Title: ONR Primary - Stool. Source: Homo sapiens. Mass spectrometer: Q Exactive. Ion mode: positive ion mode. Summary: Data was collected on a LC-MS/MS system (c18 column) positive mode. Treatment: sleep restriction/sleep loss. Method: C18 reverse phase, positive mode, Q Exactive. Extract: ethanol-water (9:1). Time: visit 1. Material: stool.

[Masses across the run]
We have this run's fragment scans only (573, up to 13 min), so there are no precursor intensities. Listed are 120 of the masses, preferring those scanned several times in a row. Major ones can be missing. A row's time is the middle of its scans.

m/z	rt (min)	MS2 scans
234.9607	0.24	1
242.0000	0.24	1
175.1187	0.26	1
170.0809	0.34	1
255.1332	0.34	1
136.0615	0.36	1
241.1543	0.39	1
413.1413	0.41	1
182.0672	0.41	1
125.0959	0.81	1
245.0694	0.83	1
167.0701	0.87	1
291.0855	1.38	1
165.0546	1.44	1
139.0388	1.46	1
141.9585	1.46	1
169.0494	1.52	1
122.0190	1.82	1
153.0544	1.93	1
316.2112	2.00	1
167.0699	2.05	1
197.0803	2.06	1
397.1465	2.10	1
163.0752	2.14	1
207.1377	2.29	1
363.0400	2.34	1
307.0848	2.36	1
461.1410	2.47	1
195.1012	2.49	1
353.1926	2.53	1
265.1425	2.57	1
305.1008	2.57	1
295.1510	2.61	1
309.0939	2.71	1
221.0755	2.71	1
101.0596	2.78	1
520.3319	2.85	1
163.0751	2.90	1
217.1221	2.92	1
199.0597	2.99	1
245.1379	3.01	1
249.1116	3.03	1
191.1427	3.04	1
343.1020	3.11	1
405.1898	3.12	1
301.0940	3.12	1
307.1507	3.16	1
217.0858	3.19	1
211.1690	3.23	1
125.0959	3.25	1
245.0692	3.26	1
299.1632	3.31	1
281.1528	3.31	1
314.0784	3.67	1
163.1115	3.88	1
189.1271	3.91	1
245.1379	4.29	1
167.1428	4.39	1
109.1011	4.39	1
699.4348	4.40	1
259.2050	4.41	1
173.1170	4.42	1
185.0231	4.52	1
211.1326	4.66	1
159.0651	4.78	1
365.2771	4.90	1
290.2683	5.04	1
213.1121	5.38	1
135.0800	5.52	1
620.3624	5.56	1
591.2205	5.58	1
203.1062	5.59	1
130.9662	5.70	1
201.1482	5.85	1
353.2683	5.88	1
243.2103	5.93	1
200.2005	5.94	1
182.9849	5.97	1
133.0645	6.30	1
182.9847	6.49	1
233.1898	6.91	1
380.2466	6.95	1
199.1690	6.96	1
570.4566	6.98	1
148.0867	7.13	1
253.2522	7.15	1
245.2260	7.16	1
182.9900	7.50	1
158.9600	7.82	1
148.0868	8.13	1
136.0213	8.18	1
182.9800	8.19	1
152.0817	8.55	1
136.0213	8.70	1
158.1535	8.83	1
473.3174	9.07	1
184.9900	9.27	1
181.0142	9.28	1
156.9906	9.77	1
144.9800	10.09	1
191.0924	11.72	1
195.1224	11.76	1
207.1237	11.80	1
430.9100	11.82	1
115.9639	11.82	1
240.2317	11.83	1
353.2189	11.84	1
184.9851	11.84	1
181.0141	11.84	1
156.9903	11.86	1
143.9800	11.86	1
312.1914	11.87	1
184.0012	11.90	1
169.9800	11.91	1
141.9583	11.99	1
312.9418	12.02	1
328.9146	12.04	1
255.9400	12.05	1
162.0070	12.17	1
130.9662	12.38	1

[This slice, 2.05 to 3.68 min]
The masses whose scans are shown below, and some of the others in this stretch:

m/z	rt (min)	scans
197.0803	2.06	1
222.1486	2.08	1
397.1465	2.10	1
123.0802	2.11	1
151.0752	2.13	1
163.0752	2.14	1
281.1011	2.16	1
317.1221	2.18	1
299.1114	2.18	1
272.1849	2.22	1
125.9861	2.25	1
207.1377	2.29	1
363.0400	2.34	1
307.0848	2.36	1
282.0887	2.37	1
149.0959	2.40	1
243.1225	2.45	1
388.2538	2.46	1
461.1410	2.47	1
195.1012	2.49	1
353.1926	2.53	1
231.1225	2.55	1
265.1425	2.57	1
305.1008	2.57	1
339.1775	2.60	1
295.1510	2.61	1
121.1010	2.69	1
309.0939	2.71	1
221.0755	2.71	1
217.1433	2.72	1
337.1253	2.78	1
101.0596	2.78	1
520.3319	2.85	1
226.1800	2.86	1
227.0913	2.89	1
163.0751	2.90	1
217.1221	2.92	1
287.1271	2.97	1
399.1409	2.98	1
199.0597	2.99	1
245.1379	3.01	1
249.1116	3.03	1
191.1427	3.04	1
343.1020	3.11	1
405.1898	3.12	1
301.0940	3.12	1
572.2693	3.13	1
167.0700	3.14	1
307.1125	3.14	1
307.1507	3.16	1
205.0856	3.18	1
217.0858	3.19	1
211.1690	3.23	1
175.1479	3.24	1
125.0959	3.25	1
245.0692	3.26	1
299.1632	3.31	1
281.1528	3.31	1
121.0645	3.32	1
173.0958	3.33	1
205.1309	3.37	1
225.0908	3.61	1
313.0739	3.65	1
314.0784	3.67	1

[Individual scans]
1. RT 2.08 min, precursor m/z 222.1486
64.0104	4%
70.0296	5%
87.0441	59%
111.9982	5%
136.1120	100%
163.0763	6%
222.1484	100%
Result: Ion formula C13H20NO2+; adduct and structure open. Estimated probability 0.99.
Assigned peaks:
  m/z 70.0296 C3H4NO+
  m/z 87.0441 C4H7O2+
  m/z 136.1120 C9H14N+ (loss of C4H6O2)
  m/z 222.1484 C13H20NO2+ (precursor)

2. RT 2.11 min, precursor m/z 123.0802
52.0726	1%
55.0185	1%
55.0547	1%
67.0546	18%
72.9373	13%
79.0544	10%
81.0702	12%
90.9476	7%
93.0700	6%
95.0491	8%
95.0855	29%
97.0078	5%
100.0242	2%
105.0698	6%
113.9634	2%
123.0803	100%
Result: Ion formula C8H11O+; adduct and structure open. Estimated probability 1.00.
Assigned peaks:
  m/z 55.0185 C3H3O+ (loss of C5H8)
  m/z 55.0547 C4H7+ (loss of C4H4O)
  m/z 67.0546 C5H7+ (loss of C3H4O)
  m/z 79.0544 C6H7+ (loss of C2H4O)
  m/z 81.0702 C6H9+ (loss of C2H2O)
  m/z 93.0700 C7H9+ (loss of CH2O)
  m/z 95.0491 C6H7O+ (loss of C2H4)
  m/z 95.0855 C7H11+ (loss of CO)
  m/z 105.0698 C8H9+ (loss of H2O)
  m/z 123.0803 C8H11O+ (precursor)

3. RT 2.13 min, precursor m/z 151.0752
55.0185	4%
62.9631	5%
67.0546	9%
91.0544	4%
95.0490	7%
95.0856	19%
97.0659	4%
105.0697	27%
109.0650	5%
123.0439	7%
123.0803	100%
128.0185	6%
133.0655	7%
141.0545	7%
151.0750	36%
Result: Ion formula C9H11O2+; adduct and structure open. May be an in-source fragment. Estimated probability 1.00.
Assigned peaks:
  m/z 55.0185 C3H3O+ (loss of C6H8O)
  m/z 67.0546 C5H7+ (loss of C4H4O2)
  m/z 91.0544 C7H7+ (loss of C2H4O2)
  m/z 95.0490 C6H7O+ (loss of C3H4O)
  m/z 95.0856 C7H11+ (loss of C2O2)
  m/z 105.0697 C8H9+ (loss of CH2O2)
  m/z 109.0650 C7H9O+ (loss of C2H2O)
  m/z 123.0439 C7H7O2+ (loss of C2H4)
  m/z 123.0803 C8H11O+ (loss of CO)
  m/z 133.0655 C9H9O+ (loss of H2O)
  m/z 151.0750 C9H11O2+ (precursor)

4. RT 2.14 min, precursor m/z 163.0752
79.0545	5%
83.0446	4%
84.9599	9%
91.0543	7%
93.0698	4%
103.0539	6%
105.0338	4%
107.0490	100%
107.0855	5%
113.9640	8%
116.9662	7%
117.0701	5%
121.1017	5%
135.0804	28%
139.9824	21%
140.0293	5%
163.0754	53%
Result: Ion formula C10H11O2+; adduct and structure open. May be an in-source fragment. Estimated probability 1.00.
Assigned peaks:
  m/z 79.0545 C6H7+ (loss of C4H4O2)
  m/z 91.0543 C7H7+ (loss of C3H4O2)
  m/z 103.0539 C8H7+ (loss of C2H4O2)
  m/z 105.0338 C7H5O+ (loss of C3H6O)
  m/z 107.0490 C7H7O+ (loss of C3H4O)
  m/z 107.0855 C8H11+ (loss of C2O2)
  m/z 117.0701 C9H9+ (loss of CH2O2)
  m/z 135.0804 C9H11O+ (loss of CO)
  m/z 163.0754 C10H11O2+ (precursor)

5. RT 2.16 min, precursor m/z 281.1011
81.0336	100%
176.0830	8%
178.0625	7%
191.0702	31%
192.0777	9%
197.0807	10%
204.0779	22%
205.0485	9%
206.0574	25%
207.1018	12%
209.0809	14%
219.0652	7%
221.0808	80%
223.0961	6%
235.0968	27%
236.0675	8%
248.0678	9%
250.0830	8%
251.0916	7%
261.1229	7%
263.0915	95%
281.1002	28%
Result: Ion formula C14H17O6+; adduct and structure open. Estimated probability 0.99.
Assigned peaks:
  m/z 81.0336 C5H5O+
  m/z 191.0702 C11H11O3+ (loss of C3H6O3)
  m/z 197.0807 C10H13O4+ (loss of C4H4O2)
  m/z 204.0779 C12H12O3+•
  m/z 205.0485 C11H9O4+ (loss of C3H8O2)
  m/z 206.0574 C11H10O4+•
  m/z 207.1018 C12H15O3+ (loss of C2H2O3)
  m/z 209.0809 C11H13O4+ (loss of C3H4O2)
  m/z 219.0652 C12H11O4+ (loss of C2H6O2)
  m/z 221.0808 C12H13O4+ (loss of C2H4O2)
  m/z 223.0961 C12H15O4+ (loss of C2H2O2)
  m/z 235.0968 C13H15O4+ (loss of CH2O2)
  m/z 251.0916 C13H15O5+ (loss of CH2O)
  m/z 263.0915 C14H15O5+ (loss of H2O)
  m/z 281.1002 C14H17O6+ (precursor)

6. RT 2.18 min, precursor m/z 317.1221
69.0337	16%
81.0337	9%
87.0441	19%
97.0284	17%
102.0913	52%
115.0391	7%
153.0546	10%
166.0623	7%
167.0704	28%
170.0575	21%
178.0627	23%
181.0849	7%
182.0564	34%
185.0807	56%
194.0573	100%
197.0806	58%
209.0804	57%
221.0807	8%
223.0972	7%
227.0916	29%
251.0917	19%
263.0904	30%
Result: C14H21O8+; most likely C14H20O8 as [M+H]+. No structure assigned. Estimated probability 0.94.
Assigned peaks:
  m/z 69.0337 C4H5O+
  m/z 81.0337 C5H5O+
  m/z 87.0441 C4H7O2+
  m/z 97.0284 C5H5O2+
  m/z 115.0391 C5H7O3+
  m/z 153.0546 C8H9O3+
  m/z 167.0704 C9H11O3+
  m/z 170.0575 C8H10O4+•
  m/z 178.0627 C10H10O3+•
  m/z 181.0849 C10H13O3+
  m/z 182.0564 C9H10O4+•
  m/z 185.0807 C9H13O4+
  m/z 194.0573 C10H10O4+•
  m/z 197.0806 C10H13O4+
  m/z 209.0804 C11H13O4+
  m/z 221.0807 C12H13O4+
  m/z 223.0972 C12H15O4+ (loss of C2H6O4)
  m/z 227.0916 C11H15O5+ (loss of C3H6O3)
  m/z 251.0917 C13H15O5+
  m/z 263.0904 C14H15O5+ (loss of 3 H2O)

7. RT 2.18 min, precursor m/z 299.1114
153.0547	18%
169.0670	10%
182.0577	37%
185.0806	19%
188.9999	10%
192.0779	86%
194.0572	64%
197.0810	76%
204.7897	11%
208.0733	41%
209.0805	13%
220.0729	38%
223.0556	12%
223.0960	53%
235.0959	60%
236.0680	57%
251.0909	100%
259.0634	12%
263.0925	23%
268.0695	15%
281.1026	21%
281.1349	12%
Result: Ion formula C14H19O7+; adduct and structure open. Estimated probability 0.99.
Assigned peaks:
  m/z 153.0547 C8H9O3+
  m/z 182.0577 C9H10O4+•
  m/z 185.0806 C9H13O4+
  m/z 192.0779 C11H12O3+•
  m/z 194.0572 C10H10O4+•
  m/z 197.0810 C10H13O4+
  m/z 208.0733 C11H12O4+•
  m/z 209.0805 C11H13O4+ (loss of C3H6O3)
  m/z 220.0729 C12H12O4+•
  m/z 223.0960 C12H15O4+ (loss of C2H4O3)
  m/z 235.0959 C13H15O4+ (loss of CH2O2 + H2O)
  m/z 236.0680 C12H12O5+•
  m/z 251.0909 C13H15O5+ (loss of CH4O2)
  m/z 281.1026 C14H17O6+ (loss of H2O)

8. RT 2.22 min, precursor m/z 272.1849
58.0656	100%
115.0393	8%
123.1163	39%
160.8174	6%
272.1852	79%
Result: C14H26NO4+; most likely C14H25NO4 as [M+H]+. No structure assigned. Estimated probability 0.96. Class: Fatty Acyls.
Assigned peaks:
  m/z 58.0656 C3H8N+
  m/z 115.0393 C5H7O3+
  m/z 123.1163 C9H15+
  m/z 272.1852 C14H26NO4+ (precursor)
Possible structures for C14H25NO4 [M+H]+ (probability):
  COC(=O)CCC(=O)OC1CC(C)(C)NC(C)(C)C1: 0.25
  CC1(C)CC(OC(=O)CCCC(=O)O)CC(C)(C)N1: 0.23
  CC(CC(=O)OC1CC(C)(C)NC(C)(C)C1)C(=O)O: 0.04
  something else: 0.48

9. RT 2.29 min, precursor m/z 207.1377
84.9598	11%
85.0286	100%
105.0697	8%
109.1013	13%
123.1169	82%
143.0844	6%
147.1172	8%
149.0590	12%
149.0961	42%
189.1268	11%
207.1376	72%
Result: Ion formula C13H19O2+; adduct and structure open. Estimated probability 1.00.
Assigned peaks:
  m/z 85.0286 C4H5O2+
  m/z 105.0697 C8H9+
  m/z 109.1013 C8H13+ (loss of C5H6O2)
  m/z 123.1169 C9H15+ (loss of C4H4O2)
  m/z 147.1172 C11H15+ (loss of C2H4O2)
  m/z 149.0590 C9H9O2+ (loss of C4H10)
  m/z 149.0961 C10H13O+ (loss of C3H6O)
  m/z 189.1268 C13H17O+ (loss of H2O)
  m/z 207.1376 C13H19O2+ (precursor)

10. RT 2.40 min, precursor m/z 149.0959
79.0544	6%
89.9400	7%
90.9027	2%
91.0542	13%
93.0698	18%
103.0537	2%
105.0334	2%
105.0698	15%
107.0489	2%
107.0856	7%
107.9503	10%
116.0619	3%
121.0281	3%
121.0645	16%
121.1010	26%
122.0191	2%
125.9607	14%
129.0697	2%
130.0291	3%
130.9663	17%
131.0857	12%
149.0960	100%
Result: Ion formula C10H13O+; adduct and structure open. Estimated probability 1.00.
Assigned peaks:
  m/z 79.0544 C6H7+ (loss of C4H6O)
  m/z 91.0542 C7H7+ (loss of C3H6O)
  m/z 93.0698 C7H9+ (loss of C3H4O)
  m/z 103.0537 C8H7+ (loss of C2H6O)
  m/z 105.0334 C7H5O+ (loss of C3H8)
  m/z 105.0698 C8H9+ (loss of C2H4O)
  m/z 107.0489 C7H7O+ (loss of C3H6)
  m/z 107.0856 C8H11+ (loss of C2H2O)
  m/z 121.0645 C8H9O+ (loss of C2H4)
  m/z 121.1010 C9H13+ (loss of CO)
  m/z 131.0857 C10H11+ (loss of H2O)
  m/z 149.0960 C10H13O+ (precursor)
Possible structures for C10H14O2 [M+H-H2O]+ (probability):
  Perillic acid, C=C(C)C1CC=C(C(=O)O)CC1: 0.11
  something else: 0.89

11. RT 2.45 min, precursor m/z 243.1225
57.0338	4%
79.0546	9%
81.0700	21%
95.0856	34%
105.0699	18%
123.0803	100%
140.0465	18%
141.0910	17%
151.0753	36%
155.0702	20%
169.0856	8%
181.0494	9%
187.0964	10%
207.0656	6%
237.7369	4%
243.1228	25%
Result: Ion formula C12H19O5+; adduct and structure open. Estimated probability 0.99.
Assigned peaks:
  m/z 79.0546 C6H7+
  m/z 81.0700 C6H9+
  m/z 95.0856 C7H11+
  m/z 105.0699 C8H9+
  m/z 123.0803 C8H11O+
  m/z 140.0465 C7H8O3+•
  m/z 141.0910 C8H13O2+
  m/z 151.0753 C9H11O2+ (loss of C3H8O3)
  m/z 155.0702 C8H11O3+ (loss of C4H8O2)
  m/z 169.0856 C9H13O3+ (loss of C3H6O2)
  m/z 181.0494 C9H9O4+
  m/z 187.0964 C9H15O4+ (loss of C3H4O)
  m/z 243.1228 C12H19O5+ (precursor)

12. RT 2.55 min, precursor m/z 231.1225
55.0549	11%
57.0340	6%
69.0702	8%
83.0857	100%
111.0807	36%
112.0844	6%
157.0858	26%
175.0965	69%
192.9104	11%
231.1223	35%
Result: Ion formula C11H19O5+; adduct and structure open. Estimated probability 0.99.
Assigned peaks:
  m/z 55.0549 C4H7+
  m/z 57.0340 C3H5O+
  m/z 69.0702 C5H9+
  m/z 83.0857 C6H11+
  m/z 111.0807 C7H11O+
  m/z 157.0858 C8H13O3+ (loss of C3H6O2)
  m/z 175.0965 C8H15O4+ (loss of C3H4O)
  m/z 231.1223 C11H19O5+ (precursor)
Possible structures for C11H18O5 [M+H]+ (probability):
  8-(oxiran-2-ylmethoxy)-8-oxooctanoic acid, O=C(O)CCCCCCC(=O)OCC1CO1: 0.24
  O=C1CCCCCCC(=O)OC(CO)CO1 (in silico): 0.03
  something else: 0.73

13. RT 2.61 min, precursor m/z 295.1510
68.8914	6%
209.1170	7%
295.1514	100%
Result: Ion formula probably C14H24NaO5+. This ion alone may not settle the call. Estimated probability 0.84.
Assigned peaks:
  m/z 209.1170 C12H17O3+
  m/z 295.1514 C14H24NaO5+ (precursor)

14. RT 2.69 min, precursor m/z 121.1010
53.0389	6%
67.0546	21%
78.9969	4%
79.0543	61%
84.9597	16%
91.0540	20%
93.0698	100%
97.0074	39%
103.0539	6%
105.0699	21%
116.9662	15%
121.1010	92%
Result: Ion formula C9H13+; adduct and structure open. Estimated probability 1.00.
Assigned peaks:
  m/z 53.0389 C4H5+ (loss of C5H8)
  m/z 67.0546 C5H7+ (loss of C4H6)
  m/z 79.0543 C6H7+ (loss of C3H6)
  m/z 91.0540 C7H7+ (loss of C2H6)
  m/z 93.0698 C7H9+ (loss of C2H4)
  m/z 105.0699 C8H9+ (loss of CH4)
  m/z 121.1010 C9H13+ (precursor)

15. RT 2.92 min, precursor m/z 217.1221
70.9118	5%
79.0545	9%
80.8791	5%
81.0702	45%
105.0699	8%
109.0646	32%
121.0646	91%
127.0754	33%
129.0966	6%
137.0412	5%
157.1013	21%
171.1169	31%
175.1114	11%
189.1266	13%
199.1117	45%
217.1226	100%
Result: Ion formula C14H17O2+; adduct and structure open. Estimated probability 0.99.
Assigned peaks:
  m/z 79.0545 C6H7+
  m/z 81.0702 C6H9+
  m/z 105.0699 C8H9+
  m/z 109.0646 C7H9O+
  m/z 121.0646 C8H9O+ (loss of C6H8O)
  m/z 127.0754 C7H11O2+ (loss of C7H6)
  m/z 157.1013 C12H13+ (loss of C2H4O2)
  m/z 171.1169 C13H15+ (loss of CH2O2)
  m/z 175.1114 C12H15O+ (loss of C2H2O)
  m/z 189.1266 C13H17O+ (loss of CO)
  m/z 199.1117 C14H15O+ (loss of H2O)
  m/z 217.1226 C14H17O2+ (precursor)

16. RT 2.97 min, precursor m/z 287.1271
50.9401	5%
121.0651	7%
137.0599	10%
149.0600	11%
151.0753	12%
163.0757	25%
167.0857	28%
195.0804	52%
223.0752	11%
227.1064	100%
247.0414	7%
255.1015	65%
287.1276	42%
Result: Ion formula C17H19O4+; adduct and structure open. Estimated probability 1.00.
Assigned peaks:
  m/z 121.0651 C8H9O+
  m/z 137.0599 C8H9O2+
  m/z 149.0600 C9H9O2+
  m/z 151.0753 C9H11O2+
  m/z 163.0757 C10H11O2+
  m/z 167.0857 C13H11+
  m/z 195.0804 C14H11O+ (loss of C3H8O3)
  m/z 223.0752 C15H11O2+
  m/z 227.1064 C15H15O2+ (loss of C2H4O2)
  m/z 255.1015 C16H15O3+ (loss of CH4O)
  m/z 287.1276 C17H19O4+ (precursor)

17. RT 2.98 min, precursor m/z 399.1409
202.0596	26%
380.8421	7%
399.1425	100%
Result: Ion formula probably C20H24NaO7+. A better scan would help confirm this. Estimated probability 0.74.
Assigned peaks:
  m/z 202.0596 C10H11NaO3+•
  m/z 399.1425 C20H24NaO7+ (precursor)

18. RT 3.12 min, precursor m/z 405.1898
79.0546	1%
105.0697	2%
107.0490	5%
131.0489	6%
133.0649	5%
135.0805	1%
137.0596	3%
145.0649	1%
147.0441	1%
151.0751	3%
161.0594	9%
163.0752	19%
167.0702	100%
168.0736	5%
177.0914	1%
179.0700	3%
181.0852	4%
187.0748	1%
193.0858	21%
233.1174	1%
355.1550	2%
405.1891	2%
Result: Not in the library, but it fragments like Hexahydrocurcumin (COc1cc(CCC(=O)CC(O)CCc2ccc(O)c(OC)c2)ccc1O) offset by +30.0106 = +CH2O. Likely C22H28O7, observed as [M+H]+. The link is tentative.
Assigned peaks:
  m/z 131.0489 C9H7O+
  m/z 137.0596 C8H9O2+
  m/z 145.0649 C10H9O+
  m/z 161.0594 C10H9O2+
  m/z 163.0752 C10H11O2+
  m/z 167.0702 C9H11O3+
  m/z 177.0914 C11H13O2+
  m/z 179.0700 C10H11O3+
  m/z 193.0858 C11H13O3+
  m/z 405.1891 C22H29O7+ (precursor)

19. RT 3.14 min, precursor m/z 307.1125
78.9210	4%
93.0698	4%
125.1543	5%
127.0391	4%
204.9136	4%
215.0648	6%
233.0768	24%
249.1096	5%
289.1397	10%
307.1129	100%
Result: Low-mass fragments fit 127.0391 C6H7O3+, 93.0698 C7H9+.

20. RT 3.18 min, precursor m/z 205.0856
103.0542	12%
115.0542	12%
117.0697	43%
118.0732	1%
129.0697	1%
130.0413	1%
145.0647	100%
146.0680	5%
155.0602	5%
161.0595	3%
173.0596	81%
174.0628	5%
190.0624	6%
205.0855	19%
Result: Ion formula C12H13O3+; adduct and structure open. Estimated probability 1.00.
Assigned peaks:
  m/z 103.0542 C8H7+
  m/z 115.0542 C9H7+ (loss of C3H6O3)
  m/z 117.0697 C9H9+ (loss of C3H4O3)
  m/z 145.0647 C10H9O+ (loss of C2H4O2)
  m/z 173.0596 C11H9O2+ (loss of CH4O)
  m/z 205.0855 C12H13O3+ (precursor)

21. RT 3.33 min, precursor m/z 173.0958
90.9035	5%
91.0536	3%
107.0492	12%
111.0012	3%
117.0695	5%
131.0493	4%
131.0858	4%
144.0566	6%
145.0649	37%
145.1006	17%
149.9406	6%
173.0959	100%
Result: Ion formula C12H13O+; adduct and structure open. Estimated probability 1.00.
Assigned peaks:
  m/z 91.0536 C7H7+ (loss of C5H6O)
  m/z 107.0492 C7H7O+ (loss of C5H6)
  m/z 117.0695 C9H9+ (loss of C3H4O)
  m/z 131.0493 C9H7O+ (loss of C3H6)
  m/z 131.0858 C10H11+ (loss of C2H2O)
  m/z 144.0566 C10H8O+•
  m/z 145.0649 C10H9O+ (loss of C2H4)
  m/z 145.1006 C11H13+ (loss of CO)
  m/z 173.0959 C12H13O+ (precursor)

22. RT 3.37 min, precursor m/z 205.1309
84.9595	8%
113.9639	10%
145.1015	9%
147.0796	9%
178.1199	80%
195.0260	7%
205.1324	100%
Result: C10H18N2NaO+; most likely C10H18N2O as [M+Na]+. No structure assigned. This ion alone may not settle the call. Estimated probability 0.92.
Assigned peaks:
  m/z 178.1199 C9H17NNaO+ (loss of HCN)
  m/z 205.1324 C10H18N2NaO+ (precursor)

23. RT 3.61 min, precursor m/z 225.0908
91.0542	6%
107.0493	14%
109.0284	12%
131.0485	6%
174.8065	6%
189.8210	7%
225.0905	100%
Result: Ion formula C15H13O2+; adduct and structure open. Estimated probability 0.94.
Assigned peaks:
  m/z 91.0542 C7H7+
  m/z 107.0493 C7H7O+
  m/z 109.0284 C6H5O2+
  m/z 131.0485 C9H7O+ (loss of C6H6O)
  m/z 225.0905 C15H13O2+ (precursor)
Possible structures for C15H12O2 [M+H]+ (probability):
  pterocarpan, c1ccc2c(c1)OC1c3ccccc3OCC21: 0.25
  2,2'-spirobi[3H-1-benzofuran], c1ccc2c(c1)CC1(Cc3ccccc3O1)O2: 0.16
  something else: 0.59

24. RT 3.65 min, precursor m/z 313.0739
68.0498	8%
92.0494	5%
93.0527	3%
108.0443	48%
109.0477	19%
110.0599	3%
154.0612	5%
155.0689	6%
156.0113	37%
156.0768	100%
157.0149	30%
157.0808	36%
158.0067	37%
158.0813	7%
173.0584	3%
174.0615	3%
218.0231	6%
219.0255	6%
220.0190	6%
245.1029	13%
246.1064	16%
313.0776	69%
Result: Low-mass fragments fit 156.0768 C6H10N3O2+, 154.0612 C6H8N3O2+, 108.0443 C6H6NO+, 92.0494 C6H6N+, 68.0498 C4H6N+. Candidate ion formulas, none certain: C9H14N4NaO7+, score 0.35.

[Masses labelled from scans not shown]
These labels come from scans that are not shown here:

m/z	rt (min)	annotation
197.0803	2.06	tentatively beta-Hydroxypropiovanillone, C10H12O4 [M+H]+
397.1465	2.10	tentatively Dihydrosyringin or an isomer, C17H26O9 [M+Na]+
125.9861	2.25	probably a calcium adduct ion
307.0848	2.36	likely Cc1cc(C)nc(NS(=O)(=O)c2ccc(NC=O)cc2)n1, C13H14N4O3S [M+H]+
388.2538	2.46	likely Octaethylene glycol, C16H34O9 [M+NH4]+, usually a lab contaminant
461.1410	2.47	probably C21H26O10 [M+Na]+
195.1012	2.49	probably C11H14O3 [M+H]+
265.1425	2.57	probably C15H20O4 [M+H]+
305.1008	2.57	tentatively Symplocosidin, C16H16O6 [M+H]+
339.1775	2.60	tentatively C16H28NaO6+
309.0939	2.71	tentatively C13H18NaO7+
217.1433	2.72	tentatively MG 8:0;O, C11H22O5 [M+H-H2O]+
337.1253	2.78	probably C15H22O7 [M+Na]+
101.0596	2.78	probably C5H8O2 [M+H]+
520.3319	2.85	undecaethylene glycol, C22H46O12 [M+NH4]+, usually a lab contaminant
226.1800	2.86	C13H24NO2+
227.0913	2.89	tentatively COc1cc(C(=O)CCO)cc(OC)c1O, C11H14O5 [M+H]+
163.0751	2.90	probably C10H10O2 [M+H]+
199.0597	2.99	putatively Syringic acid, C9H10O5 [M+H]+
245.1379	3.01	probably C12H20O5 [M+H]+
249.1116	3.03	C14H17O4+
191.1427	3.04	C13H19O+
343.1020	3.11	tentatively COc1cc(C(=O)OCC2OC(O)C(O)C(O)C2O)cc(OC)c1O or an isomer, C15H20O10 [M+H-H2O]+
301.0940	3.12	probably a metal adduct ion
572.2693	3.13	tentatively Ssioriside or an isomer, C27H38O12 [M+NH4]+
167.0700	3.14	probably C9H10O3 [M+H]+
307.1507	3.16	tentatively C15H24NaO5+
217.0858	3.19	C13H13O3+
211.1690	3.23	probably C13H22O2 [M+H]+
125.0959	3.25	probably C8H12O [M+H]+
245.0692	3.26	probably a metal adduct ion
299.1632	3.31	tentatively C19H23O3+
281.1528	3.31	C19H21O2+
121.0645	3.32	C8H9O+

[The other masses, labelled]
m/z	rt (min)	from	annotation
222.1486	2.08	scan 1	C13H20NO2+
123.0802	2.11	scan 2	C8H11O+
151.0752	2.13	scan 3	C9H11O2+
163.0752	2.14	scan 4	C10H11O2+
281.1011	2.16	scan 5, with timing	probably [M+H-2H2O]+ of the molecule that gives 317.1221 (C14H20O8)
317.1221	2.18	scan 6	probably C14H20O8 [M+H]+
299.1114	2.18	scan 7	C14H19O7+
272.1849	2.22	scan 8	probably C14H25NO4 [M+H]+
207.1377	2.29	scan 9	C13H19O2+
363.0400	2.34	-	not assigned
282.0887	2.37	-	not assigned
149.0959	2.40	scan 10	C10H13O+
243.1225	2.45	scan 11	C12H19O5+
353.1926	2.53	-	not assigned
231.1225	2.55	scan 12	C11H19O5+
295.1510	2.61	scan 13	tentatively C14H24NaO5+
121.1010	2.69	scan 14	C9H13+
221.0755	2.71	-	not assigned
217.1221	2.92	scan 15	C14H17O2+
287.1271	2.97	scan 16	C17H19O4+
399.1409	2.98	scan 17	tentatively C20H24NaO7+
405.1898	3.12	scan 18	probably C22H28O7 [M+H]+
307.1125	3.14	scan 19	not assigned
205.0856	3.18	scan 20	C12H13O3+
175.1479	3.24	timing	probably [M+H-2H2O]+ of the molecule that gives 211.1690 (C13H22O2)
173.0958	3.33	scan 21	C12H13O+
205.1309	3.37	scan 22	probably C10H18N2O [M+Na]+
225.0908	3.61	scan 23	C15H13O2+
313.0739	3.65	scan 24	not assigned
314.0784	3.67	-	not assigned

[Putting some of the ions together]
- At 2.18 min, 2 masses probably come from one molecule, C14H20O8: 317.1221 [M+H]+ and 281.1011 [M+H-2H2O]+.
- At 3.23 min, 2 masses probably come from one molecule, C13H22O2: 211.1690 [M+H]+ and 175.1479 [M+H-2H2O]+.